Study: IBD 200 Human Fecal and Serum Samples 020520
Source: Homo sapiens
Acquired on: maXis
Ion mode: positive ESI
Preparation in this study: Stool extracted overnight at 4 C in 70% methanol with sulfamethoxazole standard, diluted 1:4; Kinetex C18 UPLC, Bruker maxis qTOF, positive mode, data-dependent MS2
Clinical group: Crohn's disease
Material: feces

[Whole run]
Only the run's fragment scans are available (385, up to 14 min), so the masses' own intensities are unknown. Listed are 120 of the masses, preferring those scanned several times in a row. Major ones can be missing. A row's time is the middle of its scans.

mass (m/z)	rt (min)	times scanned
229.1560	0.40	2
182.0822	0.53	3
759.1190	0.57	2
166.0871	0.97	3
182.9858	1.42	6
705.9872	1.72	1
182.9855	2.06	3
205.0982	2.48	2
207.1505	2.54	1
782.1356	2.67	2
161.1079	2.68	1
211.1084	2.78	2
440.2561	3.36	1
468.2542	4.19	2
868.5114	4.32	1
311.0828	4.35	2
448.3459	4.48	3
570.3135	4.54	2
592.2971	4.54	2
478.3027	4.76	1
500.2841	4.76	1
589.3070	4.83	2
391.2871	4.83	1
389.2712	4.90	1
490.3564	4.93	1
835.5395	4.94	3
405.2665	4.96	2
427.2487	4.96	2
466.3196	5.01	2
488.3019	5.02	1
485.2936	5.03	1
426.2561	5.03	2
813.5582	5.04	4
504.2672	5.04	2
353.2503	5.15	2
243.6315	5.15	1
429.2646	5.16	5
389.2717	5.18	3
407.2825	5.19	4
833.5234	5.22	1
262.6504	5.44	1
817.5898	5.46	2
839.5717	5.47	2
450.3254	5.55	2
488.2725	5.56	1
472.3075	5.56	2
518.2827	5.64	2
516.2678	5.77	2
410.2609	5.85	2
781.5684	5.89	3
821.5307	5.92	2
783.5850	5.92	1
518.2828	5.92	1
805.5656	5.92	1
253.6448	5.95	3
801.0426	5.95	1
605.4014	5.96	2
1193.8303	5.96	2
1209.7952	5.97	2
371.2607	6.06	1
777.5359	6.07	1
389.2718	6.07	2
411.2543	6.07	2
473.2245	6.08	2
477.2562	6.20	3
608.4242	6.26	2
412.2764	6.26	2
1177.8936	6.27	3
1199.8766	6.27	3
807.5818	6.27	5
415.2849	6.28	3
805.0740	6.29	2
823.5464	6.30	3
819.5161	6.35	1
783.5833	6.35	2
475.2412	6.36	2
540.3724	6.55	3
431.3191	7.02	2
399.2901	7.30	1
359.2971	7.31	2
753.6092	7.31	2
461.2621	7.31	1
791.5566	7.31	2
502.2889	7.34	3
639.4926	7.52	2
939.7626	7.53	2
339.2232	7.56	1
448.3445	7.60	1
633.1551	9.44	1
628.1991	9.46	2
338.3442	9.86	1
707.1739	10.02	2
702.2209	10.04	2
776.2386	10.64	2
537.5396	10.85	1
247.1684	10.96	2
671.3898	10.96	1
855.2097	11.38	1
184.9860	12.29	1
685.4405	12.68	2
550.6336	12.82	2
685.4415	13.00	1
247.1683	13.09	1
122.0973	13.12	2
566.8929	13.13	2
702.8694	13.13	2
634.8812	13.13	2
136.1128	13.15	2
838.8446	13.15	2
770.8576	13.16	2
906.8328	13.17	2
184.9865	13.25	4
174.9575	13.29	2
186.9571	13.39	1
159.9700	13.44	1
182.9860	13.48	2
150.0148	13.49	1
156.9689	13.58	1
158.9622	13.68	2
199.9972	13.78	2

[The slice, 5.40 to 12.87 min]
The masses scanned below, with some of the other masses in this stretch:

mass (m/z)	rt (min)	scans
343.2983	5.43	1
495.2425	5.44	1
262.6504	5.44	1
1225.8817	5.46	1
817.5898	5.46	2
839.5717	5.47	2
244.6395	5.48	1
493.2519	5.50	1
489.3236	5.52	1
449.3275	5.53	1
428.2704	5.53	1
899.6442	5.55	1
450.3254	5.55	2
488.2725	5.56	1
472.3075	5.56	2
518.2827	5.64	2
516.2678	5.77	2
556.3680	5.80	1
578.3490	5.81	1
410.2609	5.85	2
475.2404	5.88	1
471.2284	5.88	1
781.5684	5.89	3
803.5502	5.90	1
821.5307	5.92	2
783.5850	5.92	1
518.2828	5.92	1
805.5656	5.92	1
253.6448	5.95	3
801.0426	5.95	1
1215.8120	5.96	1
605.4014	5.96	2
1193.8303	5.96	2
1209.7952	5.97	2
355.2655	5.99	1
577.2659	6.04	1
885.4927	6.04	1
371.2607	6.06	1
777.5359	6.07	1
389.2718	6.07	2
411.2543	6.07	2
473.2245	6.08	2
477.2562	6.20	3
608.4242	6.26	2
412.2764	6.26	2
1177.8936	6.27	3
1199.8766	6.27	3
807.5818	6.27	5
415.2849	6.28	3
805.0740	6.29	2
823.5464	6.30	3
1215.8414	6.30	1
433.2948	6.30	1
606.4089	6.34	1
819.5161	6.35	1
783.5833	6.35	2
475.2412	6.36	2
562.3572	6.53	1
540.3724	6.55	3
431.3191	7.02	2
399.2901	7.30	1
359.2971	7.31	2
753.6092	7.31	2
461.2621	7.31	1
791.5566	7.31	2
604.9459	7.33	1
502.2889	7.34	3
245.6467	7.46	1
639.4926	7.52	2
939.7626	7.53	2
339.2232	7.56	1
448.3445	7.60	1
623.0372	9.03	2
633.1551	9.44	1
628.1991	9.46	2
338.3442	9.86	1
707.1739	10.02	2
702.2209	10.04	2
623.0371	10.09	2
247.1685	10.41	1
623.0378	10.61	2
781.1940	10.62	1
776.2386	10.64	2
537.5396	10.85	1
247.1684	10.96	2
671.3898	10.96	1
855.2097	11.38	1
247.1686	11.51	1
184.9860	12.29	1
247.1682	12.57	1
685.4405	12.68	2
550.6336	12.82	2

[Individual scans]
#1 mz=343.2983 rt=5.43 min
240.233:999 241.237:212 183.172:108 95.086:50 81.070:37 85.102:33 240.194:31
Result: Tentative: Lauramidopropyl betaine (C19H38N2O3, [M+H]+), N(CCC[N+](C)(C)CC(=O)[O-])C(=O)CCCCCCCCCCC, or a close isomer. Chain, branch and double-bond positions are not determined. (Organic acids and derivatives > Carboxylic acids and derivatives).
Fragment ions: 240.233 C15H30NO+; 95.086 C7H11+; 81.070 C6H9+

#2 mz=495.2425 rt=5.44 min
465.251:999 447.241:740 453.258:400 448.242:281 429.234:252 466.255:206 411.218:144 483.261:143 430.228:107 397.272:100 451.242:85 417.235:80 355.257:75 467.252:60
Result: Composition C24H40NaO7S+; not identified further. This ion alone may not settle the call. Much of the strong signal is not assigned to this ion.

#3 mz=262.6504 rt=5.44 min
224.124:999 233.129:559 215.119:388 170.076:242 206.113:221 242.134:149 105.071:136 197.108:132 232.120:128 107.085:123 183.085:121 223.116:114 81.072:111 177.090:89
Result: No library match. Formula: undetermined.

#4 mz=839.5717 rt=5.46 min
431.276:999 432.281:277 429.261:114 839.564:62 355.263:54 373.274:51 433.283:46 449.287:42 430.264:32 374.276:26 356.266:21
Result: Composition C48H80NaO10+; not identified further. Class: Steroids and steroid derivatives.
Fragment ions: 839.564 C48H80NaO10+ (precursor); 373.274 C24H37O3+; 355.263 C24H35O2+

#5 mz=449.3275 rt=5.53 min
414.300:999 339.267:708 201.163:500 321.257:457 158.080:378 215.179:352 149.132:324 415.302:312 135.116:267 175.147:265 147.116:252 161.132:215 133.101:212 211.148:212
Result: Ion formula probably C27H45O5+.
Fragment ions: 339.267 C24H35O+; 321.257 C24H33+; 215.179 C16H23+; 211.148 C16H19+; 201.163 C15H21+; 175.147 C13H19+; 161.132 C12H17+; 149.132 C11H17+; 147.116 C11H15+; 135.116 C10H15+; 133.101 C10H13+
Ranked candidates for C27H44O5 [M+H]+: CC(CCC(=O)OCC(O)CO)C1CCC2C3CC=C4CC(O)CCC4(C)C3CCC12C (in silico) (0.13); other (0.87)

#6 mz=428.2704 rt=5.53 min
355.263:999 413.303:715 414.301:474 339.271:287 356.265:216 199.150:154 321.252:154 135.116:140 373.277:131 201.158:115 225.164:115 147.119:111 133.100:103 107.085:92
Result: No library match. Formula: undetermined. Low-mass fragments fit 135.116 C10H15+, 107.085 C8H11+.

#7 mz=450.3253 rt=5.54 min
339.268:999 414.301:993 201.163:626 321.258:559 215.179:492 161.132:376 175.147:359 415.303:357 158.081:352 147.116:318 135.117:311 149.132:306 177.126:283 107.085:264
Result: [M+H]+, C26H43NO5, CC(CCC(O)=NCC(=O)O)C1CCC2C3C(O)CC4CC(O)CCC4(C)C3CCC12C, Glycoursodeoxycholic acid [level 2] Ambiguous: glycodeoxycholic acid (CC(CCC(=O)NCC(=O)O)C1CCC2C3CCC4CC(O)CCC4(C)C3CC(O)C12C) fits too.
Fragment ions: 414.301 C26H40NO3+ (loss of 2 H2O); 339.268 C24H35O+; 321.258 C24H33+; 215.179 C16H23+; 201.163 C15H21+; 177.126 C12H17O+; 175.147 C13H19+; 161.132 C12H17+; 158.081 C7H12NO3+; 149.132 C11H17+; 147.116 C11H15+; 135.117 C10H15+; 107.085 C8H11+

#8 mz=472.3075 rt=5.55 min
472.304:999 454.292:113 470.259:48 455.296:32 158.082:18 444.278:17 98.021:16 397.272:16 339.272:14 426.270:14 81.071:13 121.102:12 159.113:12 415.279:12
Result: Appears at about the same time as scan 7, and together they fit one molecule, C26H43NO5, as [M+H]+ there and [M+Na]+ here. [M+Na]+ of C26H43NO5: Glycoursodeoxycholic acid, CC(CCC(=O)NCC(=O)O)C1CCC2C3C(O)CC4CC(O)CCC4(C)C3CCC12C, or an isomer much like it. Class: Steroids and steroid derivatives.
Fragment ions: 472.304 C26H43NNaO5+ (precursor); 454.292 C26H41NNaO4+ (loss of H2O); 415.279 C24H40NaO4+ (loss of C2H3NO); 98.021 C2H5NNaO2+
Ranked candidates for C26H43NO5 [M+Na]+: Glycoursodeoxycholic acid, CC(CCC(=O)NCC(=O)O)C1CCC2C3C(O)CC4CC(O)CCC4(C)C3CCC12C (0.20); Glycohyodeoxycholic acid, CC(CCC(=O)NCC(=O)O)C1CCC2C3CC(O)C4CC(O)CCC4(C)C3CCC12C (0.10); glycodeoxycholic acid, CC(CCC(=O)NCC(=O)O)C1CCC2C3CCC4CC(O)CCC4(C)C3CC(O)C12C (0.05); other (0.65)

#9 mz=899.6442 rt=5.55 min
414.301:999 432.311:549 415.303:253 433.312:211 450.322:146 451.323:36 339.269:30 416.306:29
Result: Elutes with scan 7, and together they fit one molecule, C26H43NO5, as [M+H]+ there and [2M+H]+ here. So this ion is probably C52H87N2O10+.
Fragment ions: 450.322 C26H44NO5+; 432.311 C26H42NO4+; 414.301 C26H40NO3+

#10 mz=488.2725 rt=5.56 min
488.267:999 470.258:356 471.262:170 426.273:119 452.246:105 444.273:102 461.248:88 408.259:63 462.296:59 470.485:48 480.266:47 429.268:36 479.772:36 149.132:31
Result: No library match. Formula: undetermined. Mass differences fit H2O to 470.258, 2 H2O to 452.246.

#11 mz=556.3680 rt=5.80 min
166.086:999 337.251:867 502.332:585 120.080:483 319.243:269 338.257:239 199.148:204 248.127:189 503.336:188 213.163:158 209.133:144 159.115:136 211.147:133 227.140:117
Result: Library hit: Phe-CA; C33H49NO6; [M+H]+; CC(CCC(=O)NC(Cc1ccccc1)C(=O)O)C1CCC2C3C(O)CC4CC(O)CCC4(C)C3CC(O)C12C.
Fragment ions: 502.332 C33H44NO3+ (loss of 3 H2O); 337.251 C24H33O+; 319.243 C24H31+; 248.127 C14H18NO3+ from *C(C)CCC(=O)NC(Cc1ccccc1)C(=O)O; 213.163 C16H21+; 211.147 C16H19+; 209.133 C16H17+; 199.148 C15H19+; 166.086 C9H12NO2+ from *NC(Cc1ccccc1)C(=O)O; 120.080 C8H10N+ phenylalanine immonium

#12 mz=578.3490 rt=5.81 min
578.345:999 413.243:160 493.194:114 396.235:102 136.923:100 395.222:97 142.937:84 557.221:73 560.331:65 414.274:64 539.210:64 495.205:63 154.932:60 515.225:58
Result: Appears at about the same time as scan 11, and together they fit one molecule, C33H49NO6, as [M+H]+ there and [M+Na]+ here. So this ion is probably C33H49NNaO6+.

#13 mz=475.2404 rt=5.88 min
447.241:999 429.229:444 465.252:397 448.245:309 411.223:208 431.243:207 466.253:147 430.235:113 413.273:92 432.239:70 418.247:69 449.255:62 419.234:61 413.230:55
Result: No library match. Formula: undetermined. Mass differences fit CO to 447.241, CH2O2 to 429.229.

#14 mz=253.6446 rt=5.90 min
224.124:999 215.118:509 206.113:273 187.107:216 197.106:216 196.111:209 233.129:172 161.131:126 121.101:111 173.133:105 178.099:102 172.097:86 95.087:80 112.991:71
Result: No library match. Formula: undetermined.

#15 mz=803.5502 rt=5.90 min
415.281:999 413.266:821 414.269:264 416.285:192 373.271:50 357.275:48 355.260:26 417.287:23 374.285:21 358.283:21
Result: Composition C48H76NaO8+; not identified further. Class: Steroids and steroid derivatives.
Fragment ions: 357.275 C22H38NaO2+

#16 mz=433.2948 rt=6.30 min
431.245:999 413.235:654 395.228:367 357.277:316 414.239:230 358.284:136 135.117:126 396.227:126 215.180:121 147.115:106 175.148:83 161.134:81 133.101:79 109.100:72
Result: Composition C24H42NaO5+; not identified further. This ion alone may not settle the call. Much of the strong signal is not assigned to this ion.

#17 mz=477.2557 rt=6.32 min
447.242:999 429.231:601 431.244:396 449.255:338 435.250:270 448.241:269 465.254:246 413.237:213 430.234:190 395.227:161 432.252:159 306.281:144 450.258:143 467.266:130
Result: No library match. Formula: undetermined. Mass differences fit CO to 449.255, CH2O to 447.242, CH2O2 + H2O to 413.237.

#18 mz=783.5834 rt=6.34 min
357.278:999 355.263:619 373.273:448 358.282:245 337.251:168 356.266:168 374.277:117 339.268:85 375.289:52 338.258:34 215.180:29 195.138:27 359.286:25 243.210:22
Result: [M+H]+ of C48H78O8; a weak lead is CC(CCC(=O)O)C1CCC2C3C(O)CC4CC(OC(=O)CCC(C)C5CCC6C7C(O)CC8CC(O)CCC8(C)C7CC(O)C56C)CCC4(C)C3CCC12C or something close to it.
Fragment ions: 375.289 C24H39O3+; 373.273 C24H37O3+; 357.278 C24H37O2+; 355.263 C24H35O2+; 339.268 C24H35O+; 337.251 C24H33O+
Ranked candidates for C48H78O8 [M+H]+: CC(CCC(=O)O)C1CCC2C3C(O)CC4CC(OC(=O)CCC(C)C5CCC6C7C(O)CC8CC(O)CCC8(C)C7CC(O)C56C)CCC4(C)C3CCC12C (0.38); CC(CCC(=O)OC1CCC2(C)C(C1)CC(O)C1C2CC(O)C2(C)C(C(C)CCC(=O)O)CCC12)C1CCC2C3CCC4CC(O)CCC4(C)C3CC(O)C12C (0.10); CC(CCC(=O)OC1CCC2(C)C(C1)CC(O)C1C2CC(O)C2(C)C(C(C)CCC(=O)O)CCC12)C1CCC2C3C(O)CC4CC(O)CCC4(C)C3CCC12C (0.07); other (0.45)

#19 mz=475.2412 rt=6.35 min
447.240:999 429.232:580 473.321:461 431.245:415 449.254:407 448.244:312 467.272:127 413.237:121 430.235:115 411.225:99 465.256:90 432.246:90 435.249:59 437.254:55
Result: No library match. Formula: undetermined. Mass differences fit CO to 447.240, CH2O2 to 429.232.

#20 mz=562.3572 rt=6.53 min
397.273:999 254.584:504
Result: Likely Phe-DCA, CC(CCC(=O)NC(Cc1ccccc1)C(=O)O)C1CCC2C3CCC4CC(O)CCC4(C)C3CC(O)C12C or a close isomer (C33H49NO5, [M+Na]+). A better scan would help confirm this.
Ranked candidates for C33H49NO5 [M+Na]+: Phe-DCA, CC(CCC(=O)NC(Cc1ccccc1)C(=O)O)C1CCC2C3CCC4CC(O)CCC4(C)C3CC(O)C12C (0.39); Phenylalanine conjugated chenodeoxycholic acid, CC(CCC(=O)NC(Cc1ccccc1)C(=O)O)C1CCC2C3C(O)CC4CC(O)CCC4(C)C3CCC12C (0.05); CC(CCC(=O)NC(Cc1ccccc1)C(=O)O)C1CCC2C3C(O)CC4CCCCC4(C)C3CC(O)C12C (in silico) (0.03); other (0.53)

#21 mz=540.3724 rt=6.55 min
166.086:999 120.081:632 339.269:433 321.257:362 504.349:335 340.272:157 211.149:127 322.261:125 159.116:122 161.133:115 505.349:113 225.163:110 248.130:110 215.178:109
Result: Comes out with scan 20, and together they fit one molecule, C33H49NO5, as [M+Na]+ there and [M+H]+ here. Putatively Phe-DCA (C33H49NO5, [M+H]+): CC(CCC(=O)NC(Cc1ccccc1)C(=O)O)C1CCC2C3CCC4CC(O)CCC4(C)C3CC(O)C12C The isomer Phenylalanine conjugated chenodeoxycholic acid (CC(CCC(=O)NC(Cc1ccccc1)C(=O)O)C1CCC2C3C(O)CC4CC(O)CCC4(C)C3CCC12C) fits about as well.
Fragment ions: 504.349 C33H46NO3+ (loss of 2 H2O); 339.269 C24H35O+; 321.257 C24H33+; 225.163 C17H21+; 215.178 C16H23+; 211.149 C16H19+; 166.086 C9H12NO2+; 161.133 C12H17+; 159.116 C12H15+; 120.081 C8H10N+

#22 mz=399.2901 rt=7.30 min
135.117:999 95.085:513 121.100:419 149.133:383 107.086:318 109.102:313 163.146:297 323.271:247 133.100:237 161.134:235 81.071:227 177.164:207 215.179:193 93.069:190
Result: Likely Lithocholic acid, CC(CCC(=O)O)C1CCC2C3CCC4CC(O)CCC4(C)C3CCC12C or a close isomer (C24H40O3, [M+Na]+). Class: Steroids and steroid derivatives.
Fragment ions: 215.179 C16H23+; 177.164 C13H21+; 149.133 C11H17+; 135.117 C10H15+; 133.100 C10H13+; 121.100 C9H13+; 109.102 C8H13+; 107.086 C8H11+; 95.085 C7H11+; 93.069 C7H9+
Ranked candidates for C24H40O3 [M+Na]+: Lithocholic acid, CC(CCC(=O)O)C1CCC2C3CCC4CC(O)CCC4(C)C3CCC12C (0.48); CC(CCC(=O)O)C1CCC2C3CCC4CCCCC4(C)C3C(O)CC12C (0.10); 7alpha-Hydroxy-5beta-cholan-24-oic Acid, CC(CCC(=O)O)C1CCC2C3C(O)CC4CCCCC4(C)C3CCC12C (0.09); CC(CCC(=O)O)C1CCC2C3CC(O)C4CCCCC4(C)C3CCC12C (0.04); CC(CCC(=O)O)C1CCC2C3CCC4CC(O)CCC4C3CCCC12C (0.04); other (0.25)

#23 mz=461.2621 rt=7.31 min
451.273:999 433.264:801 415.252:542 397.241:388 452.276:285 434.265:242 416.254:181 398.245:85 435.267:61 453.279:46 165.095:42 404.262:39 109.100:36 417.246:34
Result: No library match. Formula: undetermined. Mass differences fit CO to 433.264, CH2O2 to 415.252, CH2O2 + H2O to 397.241.

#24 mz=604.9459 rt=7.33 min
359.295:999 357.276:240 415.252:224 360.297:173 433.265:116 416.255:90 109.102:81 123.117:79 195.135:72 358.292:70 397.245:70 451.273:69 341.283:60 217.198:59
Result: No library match. Formula: undetermined. Low-mass fragments fit 123.117 C9H15+, 109.102 C8H13+.

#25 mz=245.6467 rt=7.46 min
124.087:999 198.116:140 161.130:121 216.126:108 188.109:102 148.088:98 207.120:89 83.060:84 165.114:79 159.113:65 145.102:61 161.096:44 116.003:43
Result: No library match. Formula: undetermined.

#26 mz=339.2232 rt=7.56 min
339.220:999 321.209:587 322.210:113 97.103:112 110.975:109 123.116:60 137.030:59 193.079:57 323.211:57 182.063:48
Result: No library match. Candidate ion formulas, none certain: C17H31N4OS+, score 0.47. Mass differences fit H2O to 321.209.

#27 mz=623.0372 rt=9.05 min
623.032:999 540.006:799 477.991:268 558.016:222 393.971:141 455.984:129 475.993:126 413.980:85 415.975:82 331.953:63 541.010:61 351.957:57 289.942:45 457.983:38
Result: Reads as inorganic or metal-containing ion. A better scan would help confirm this.

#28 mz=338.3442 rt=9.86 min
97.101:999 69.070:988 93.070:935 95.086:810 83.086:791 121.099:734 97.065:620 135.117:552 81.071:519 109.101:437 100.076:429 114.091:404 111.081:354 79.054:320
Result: A weak lead: FA 22:1 amide, C22H43NO, [M+H]+.
Fragment ions: 135.117 C10H15+; 114.091 C6H12NO+; 111.081 C7H11O+; 109.101 C8H13+; 100.076 C5H10NO+; 97.101 C7H13+; 97.065 C6H9O+; 95.086 C7H11+; 93.070 C7H9+; 83.086 C6H11+; 79.054 C6H7+; 69.070 C5H9+

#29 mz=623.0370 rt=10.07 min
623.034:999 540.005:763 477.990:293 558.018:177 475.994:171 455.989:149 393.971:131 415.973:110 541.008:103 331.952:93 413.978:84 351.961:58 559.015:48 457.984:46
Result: Reads as inorganic or metal-containing ion. A better scan would help confirm this.

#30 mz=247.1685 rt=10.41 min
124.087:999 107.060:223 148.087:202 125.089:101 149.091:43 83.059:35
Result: Ion formula probably C12H19N6+.
Fragment ions: 148.087 C8H10N3+ (loss of C4H9N3); 124.087 C6H10N3+; 107.060 C6H7N2+

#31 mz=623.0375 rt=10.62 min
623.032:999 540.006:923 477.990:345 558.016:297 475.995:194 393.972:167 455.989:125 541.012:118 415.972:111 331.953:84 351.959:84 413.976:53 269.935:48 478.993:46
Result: Reads as inorganic or metal-containing ion. A better scan would help confirm this.

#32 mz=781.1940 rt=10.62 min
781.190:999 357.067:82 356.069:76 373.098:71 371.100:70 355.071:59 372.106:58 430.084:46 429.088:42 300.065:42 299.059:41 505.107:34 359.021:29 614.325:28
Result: Reads as siloxane background ion. A better scan would help confirm this.

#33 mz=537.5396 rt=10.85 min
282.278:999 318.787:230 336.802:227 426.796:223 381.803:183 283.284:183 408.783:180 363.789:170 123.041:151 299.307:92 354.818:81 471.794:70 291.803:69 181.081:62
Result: [M+H]+ of C34H68N2O2; a weak lead is N-[2-(hexadecanoylamino)ethyl]hexadecanamide, CCCCCCCCCCCCCCCC(=O)NCCNC(=O)CCCCCCCCCCCCCCC or something close to it. Much of the strong signal is not assigned to this ion.

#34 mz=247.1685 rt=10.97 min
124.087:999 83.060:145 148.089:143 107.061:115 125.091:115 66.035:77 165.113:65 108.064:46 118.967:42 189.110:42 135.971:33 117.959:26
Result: Ion formula probably C12H19N6+.
Fragment ions: 165.113 C8H13N4+ (loss of C4H6N2); 124.087 C6H10N3+; 107.061 C6H7N2+; 83.060 C4H7N2+

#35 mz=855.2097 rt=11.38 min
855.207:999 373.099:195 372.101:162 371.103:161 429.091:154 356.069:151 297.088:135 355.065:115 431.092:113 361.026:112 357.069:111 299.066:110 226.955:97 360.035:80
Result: Reads as siloxane background ion. A better scan would help confirm this.

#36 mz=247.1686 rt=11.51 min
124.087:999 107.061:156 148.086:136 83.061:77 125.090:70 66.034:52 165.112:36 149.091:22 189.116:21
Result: Ion formula probably C12H19N6+.
Fragment ions: 148.086 C8H10N3+ (loss of C4H9N3); 124.087 C6H10N3+; 107.061 C6H7N2+; 83.061 C4H7N2+; 66.034 C4H4N+

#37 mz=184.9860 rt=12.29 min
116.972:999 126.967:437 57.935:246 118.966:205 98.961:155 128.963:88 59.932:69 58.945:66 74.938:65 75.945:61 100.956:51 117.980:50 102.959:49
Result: Reads as inorganic or metal-containing ion.

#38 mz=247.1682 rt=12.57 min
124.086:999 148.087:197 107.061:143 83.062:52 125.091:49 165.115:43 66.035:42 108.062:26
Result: Ion formula probably C12H19N6+.
Fragment ions: 148.087 C8H10N3+ (loss of C4H9N3); 124.086 C6H10N3+; 107.061 C6H7N2+; 66.035 C4H4N+

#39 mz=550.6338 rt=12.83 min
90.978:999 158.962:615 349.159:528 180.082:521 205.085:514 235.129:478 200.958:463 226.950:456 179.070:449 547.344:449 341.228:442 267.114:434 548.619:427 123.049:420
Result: Ion formula probably C38H80N+. A better scan would help confirm this.

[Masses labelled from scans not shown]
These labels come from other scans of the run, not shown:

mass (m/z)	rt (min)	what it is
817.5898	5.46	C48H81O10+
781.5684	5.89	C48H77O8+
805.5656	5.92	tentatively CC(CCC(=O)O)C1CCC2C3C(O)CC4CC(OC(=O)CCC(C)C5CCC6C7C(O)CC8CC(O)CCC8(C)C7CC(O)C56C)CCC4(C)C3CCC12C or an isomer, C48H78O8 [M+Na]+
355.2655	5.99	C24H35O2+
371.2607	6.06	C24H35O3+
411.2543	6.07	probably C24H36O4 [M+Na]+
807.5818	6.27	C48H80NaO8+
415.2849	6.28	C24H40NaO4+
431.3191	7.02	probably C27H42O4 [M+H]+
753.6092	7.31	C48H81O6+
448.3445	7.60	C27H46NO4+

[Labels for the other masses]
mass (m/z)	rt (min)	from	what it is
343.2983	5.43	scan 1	tentatively Lauramidopropyl betaine or an isomer, C19H38N2O3 [M+H]+, usually a lab contaminant
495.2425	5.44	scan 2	probably C24H40NaO7S+ (the spectrum may be mixed)
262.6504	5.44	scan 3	unlabelled
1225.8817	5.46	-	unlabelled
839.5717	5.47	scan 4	C48H80NaO10+
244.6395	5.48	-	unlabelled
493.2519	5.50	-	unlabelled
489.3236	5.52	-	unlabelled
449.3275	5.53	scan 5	tentatively C27H45O5+
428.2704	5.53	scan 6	unlabelled
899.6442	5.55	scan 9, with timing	probably [2M+H]+ of the molecule that gives 450.3254 (putatively Glycoursodeoxycholic acid or an isomer)
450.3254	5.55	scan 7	putatively Glycoursodeoxycholic acid or an isomer, C26H43NO5 [M+H]+
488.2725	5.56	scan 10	unlabelled
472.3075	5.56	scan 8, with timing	probably [M+Na]+ of the molecule that gives 450.3254 (putatively Glycoursodeoxycholic acid or an isomer)
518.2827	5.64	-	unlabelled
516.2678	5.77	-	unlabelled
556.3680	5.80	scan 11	putatively Phe-CA, C33H49NO6 [M+H]+
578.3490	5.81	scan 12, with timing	probably [M+Na]+ of the molecule that gives 556.3680 (putatively Phe-CA)
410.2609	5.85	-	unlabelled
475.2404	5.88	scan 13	unlabelled
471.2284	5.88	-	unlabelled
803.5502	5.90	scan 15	C48H76NaO8+
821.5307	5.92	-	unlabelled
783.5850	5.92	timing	probably [M+H]+ of the molecule that gives 805.5656 (C48H78O8)
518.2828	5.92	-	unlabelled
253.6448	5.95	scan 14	unlabelled
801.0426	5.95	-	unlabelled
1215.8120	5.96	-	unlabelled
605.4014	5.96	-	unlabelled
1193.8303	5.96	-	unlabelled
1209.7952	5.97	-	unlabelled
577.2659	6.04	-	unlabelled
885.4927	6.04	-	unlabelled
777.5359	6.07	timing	probably [2M+H]+ of the molecule that gives 411.2543 (C24H36O4)
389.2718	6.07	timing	probably [M+H]+ of the molecule that gives 411.2543 (C24H36O4)
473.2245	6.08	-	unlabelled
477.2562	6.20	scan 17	unlabelled
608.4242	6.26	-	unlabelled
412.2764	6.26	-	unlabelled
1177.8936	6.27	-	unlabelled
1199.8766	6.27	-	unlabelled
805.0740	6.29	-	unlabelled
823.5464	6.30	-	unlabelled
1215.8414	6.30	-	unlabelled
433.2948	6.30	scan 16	probably C24H42NaO5+ (the spectrum may be mixed)
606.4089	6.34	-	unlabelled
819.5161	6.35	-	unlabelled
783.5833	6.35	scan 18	tentatively CC(CCC(=O)O)C1CCC2C3C(O)CC4CC(OC(=O)CCC(C)C5CCC6C7C(O)CC8CC(O)CCC8(C)C7CC(O)C56C)CCC4(C)C3CCC12C or an isomer, C48H78O8 [M+H]+
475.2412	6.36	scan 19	unlabelled
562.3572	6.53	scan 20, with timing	probably [M+Na]+ of the molecule that gives 540.3724 (putatively Phe-DCA or an isomer)
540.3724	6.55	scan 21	putatively Phe-DCA or an isomer, C33H49NO5 [M+H]+
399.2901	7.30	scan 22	likely Lithocholic acid or an isomer, C24H40O3 [M+Na]+
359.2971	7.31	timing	probably [M+H-H2O]+ of the molecule that gives 399.2901 (likely Lithocholic acid or an isomer)
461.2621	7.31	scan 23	unlabelled
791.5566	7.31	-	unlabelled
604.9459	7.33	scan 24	unlabelled
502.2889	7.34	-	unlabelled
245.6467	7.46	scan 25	unlabelled
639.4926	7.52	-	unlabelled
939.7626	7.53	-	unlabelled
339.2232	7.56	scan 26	unlabelled
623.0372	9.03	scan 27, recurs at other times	probably an inorganic or metal-containing ion (perhaps background, or a peak's tail)
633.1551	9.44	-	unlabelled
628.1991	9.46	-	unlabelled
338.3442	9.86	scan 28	tentatively FA 22:1 amide, C22H43NO [M+H]+, usually a lab contaminant
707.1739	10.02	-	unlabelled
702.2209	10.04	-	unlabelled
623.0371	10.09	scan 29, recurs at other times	probably an inorganic or metal-containing ion (perhaps background, or a peak's tail)
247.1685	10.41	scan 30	tentatively C12H19N6+
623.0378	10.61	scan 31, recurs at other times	probably an inorganic or metal-containing ion (perhaps background, or a peak's tail)
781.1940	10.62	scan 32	probably a siloxane background ion
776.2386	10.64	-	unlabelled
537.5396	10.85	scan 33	tentatively N-[2-(hexadecanoylamino)ethyl]hexadecanamide or an isomer, C34H68N2O2 [M+H]+ (the spectrum may be mixed), usually a lab contaminant
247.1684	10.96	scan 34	tentatively C12H19N6+
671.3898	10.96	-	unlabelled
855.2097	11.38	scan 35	probably a siloxane background ion
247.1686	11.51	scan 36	tentatively C12H19N6+
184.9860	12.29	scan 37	probably an inorganic or metal-containing ion
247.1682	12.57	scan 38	tentatively C12H19N6+
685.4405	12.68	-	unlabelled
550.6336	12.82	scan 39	tentatively C38H80N+

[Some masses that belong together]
- At 5.55 min, 3 masses probably come from one molecule, putatively Glycoursodeoxycholic acid or an isomer (C26H43NO5): 450.3254 [M+H]+, 472.3075 [M+Na]+ and 899.6442 [2M+H]+.
- At 5.80 min, 2 masses probably come from one molecule, putatively Phe-CA (C33H49NO6): 556.3680 [M+H]+ and 578.3490 [M+Na]+.
- At 5.92 min, 2 masses probably come from one molecule, tentatively CC(CCC(=O)O)C1CCC2C3C(O)CC4CC(OC(=O)CCC(C)C5CCC6C7C(O)CC8CC(O)CCC8(C)C7CC(O)C56C)CCC4(C)C3CCC12C or an isomer (C48H78O8): 805.5656 [M+Na]+ and 783.5850 [M+H]+.
- At 6.07 min, 3 masses probably come from one molecule, C24H36O4: 411.2543 [M+Na]+, 389.2718 [M+H]+ and 777.5359 [2M+H]+.
- At 6.55 min, 2 masses probably come from one molecule, putatively Phe-DCA or an isomer (C33H49NO5): 540.3724 [M+H]+ and 562.3572 [M+Na]+.
- At 7.30 min, 2 masses probably come from one molecule, likely Lithocholic acid or an isomer (C24H40O3): 399.2901 [M+Na]+ and 359.2971 [M+H-H2O]+.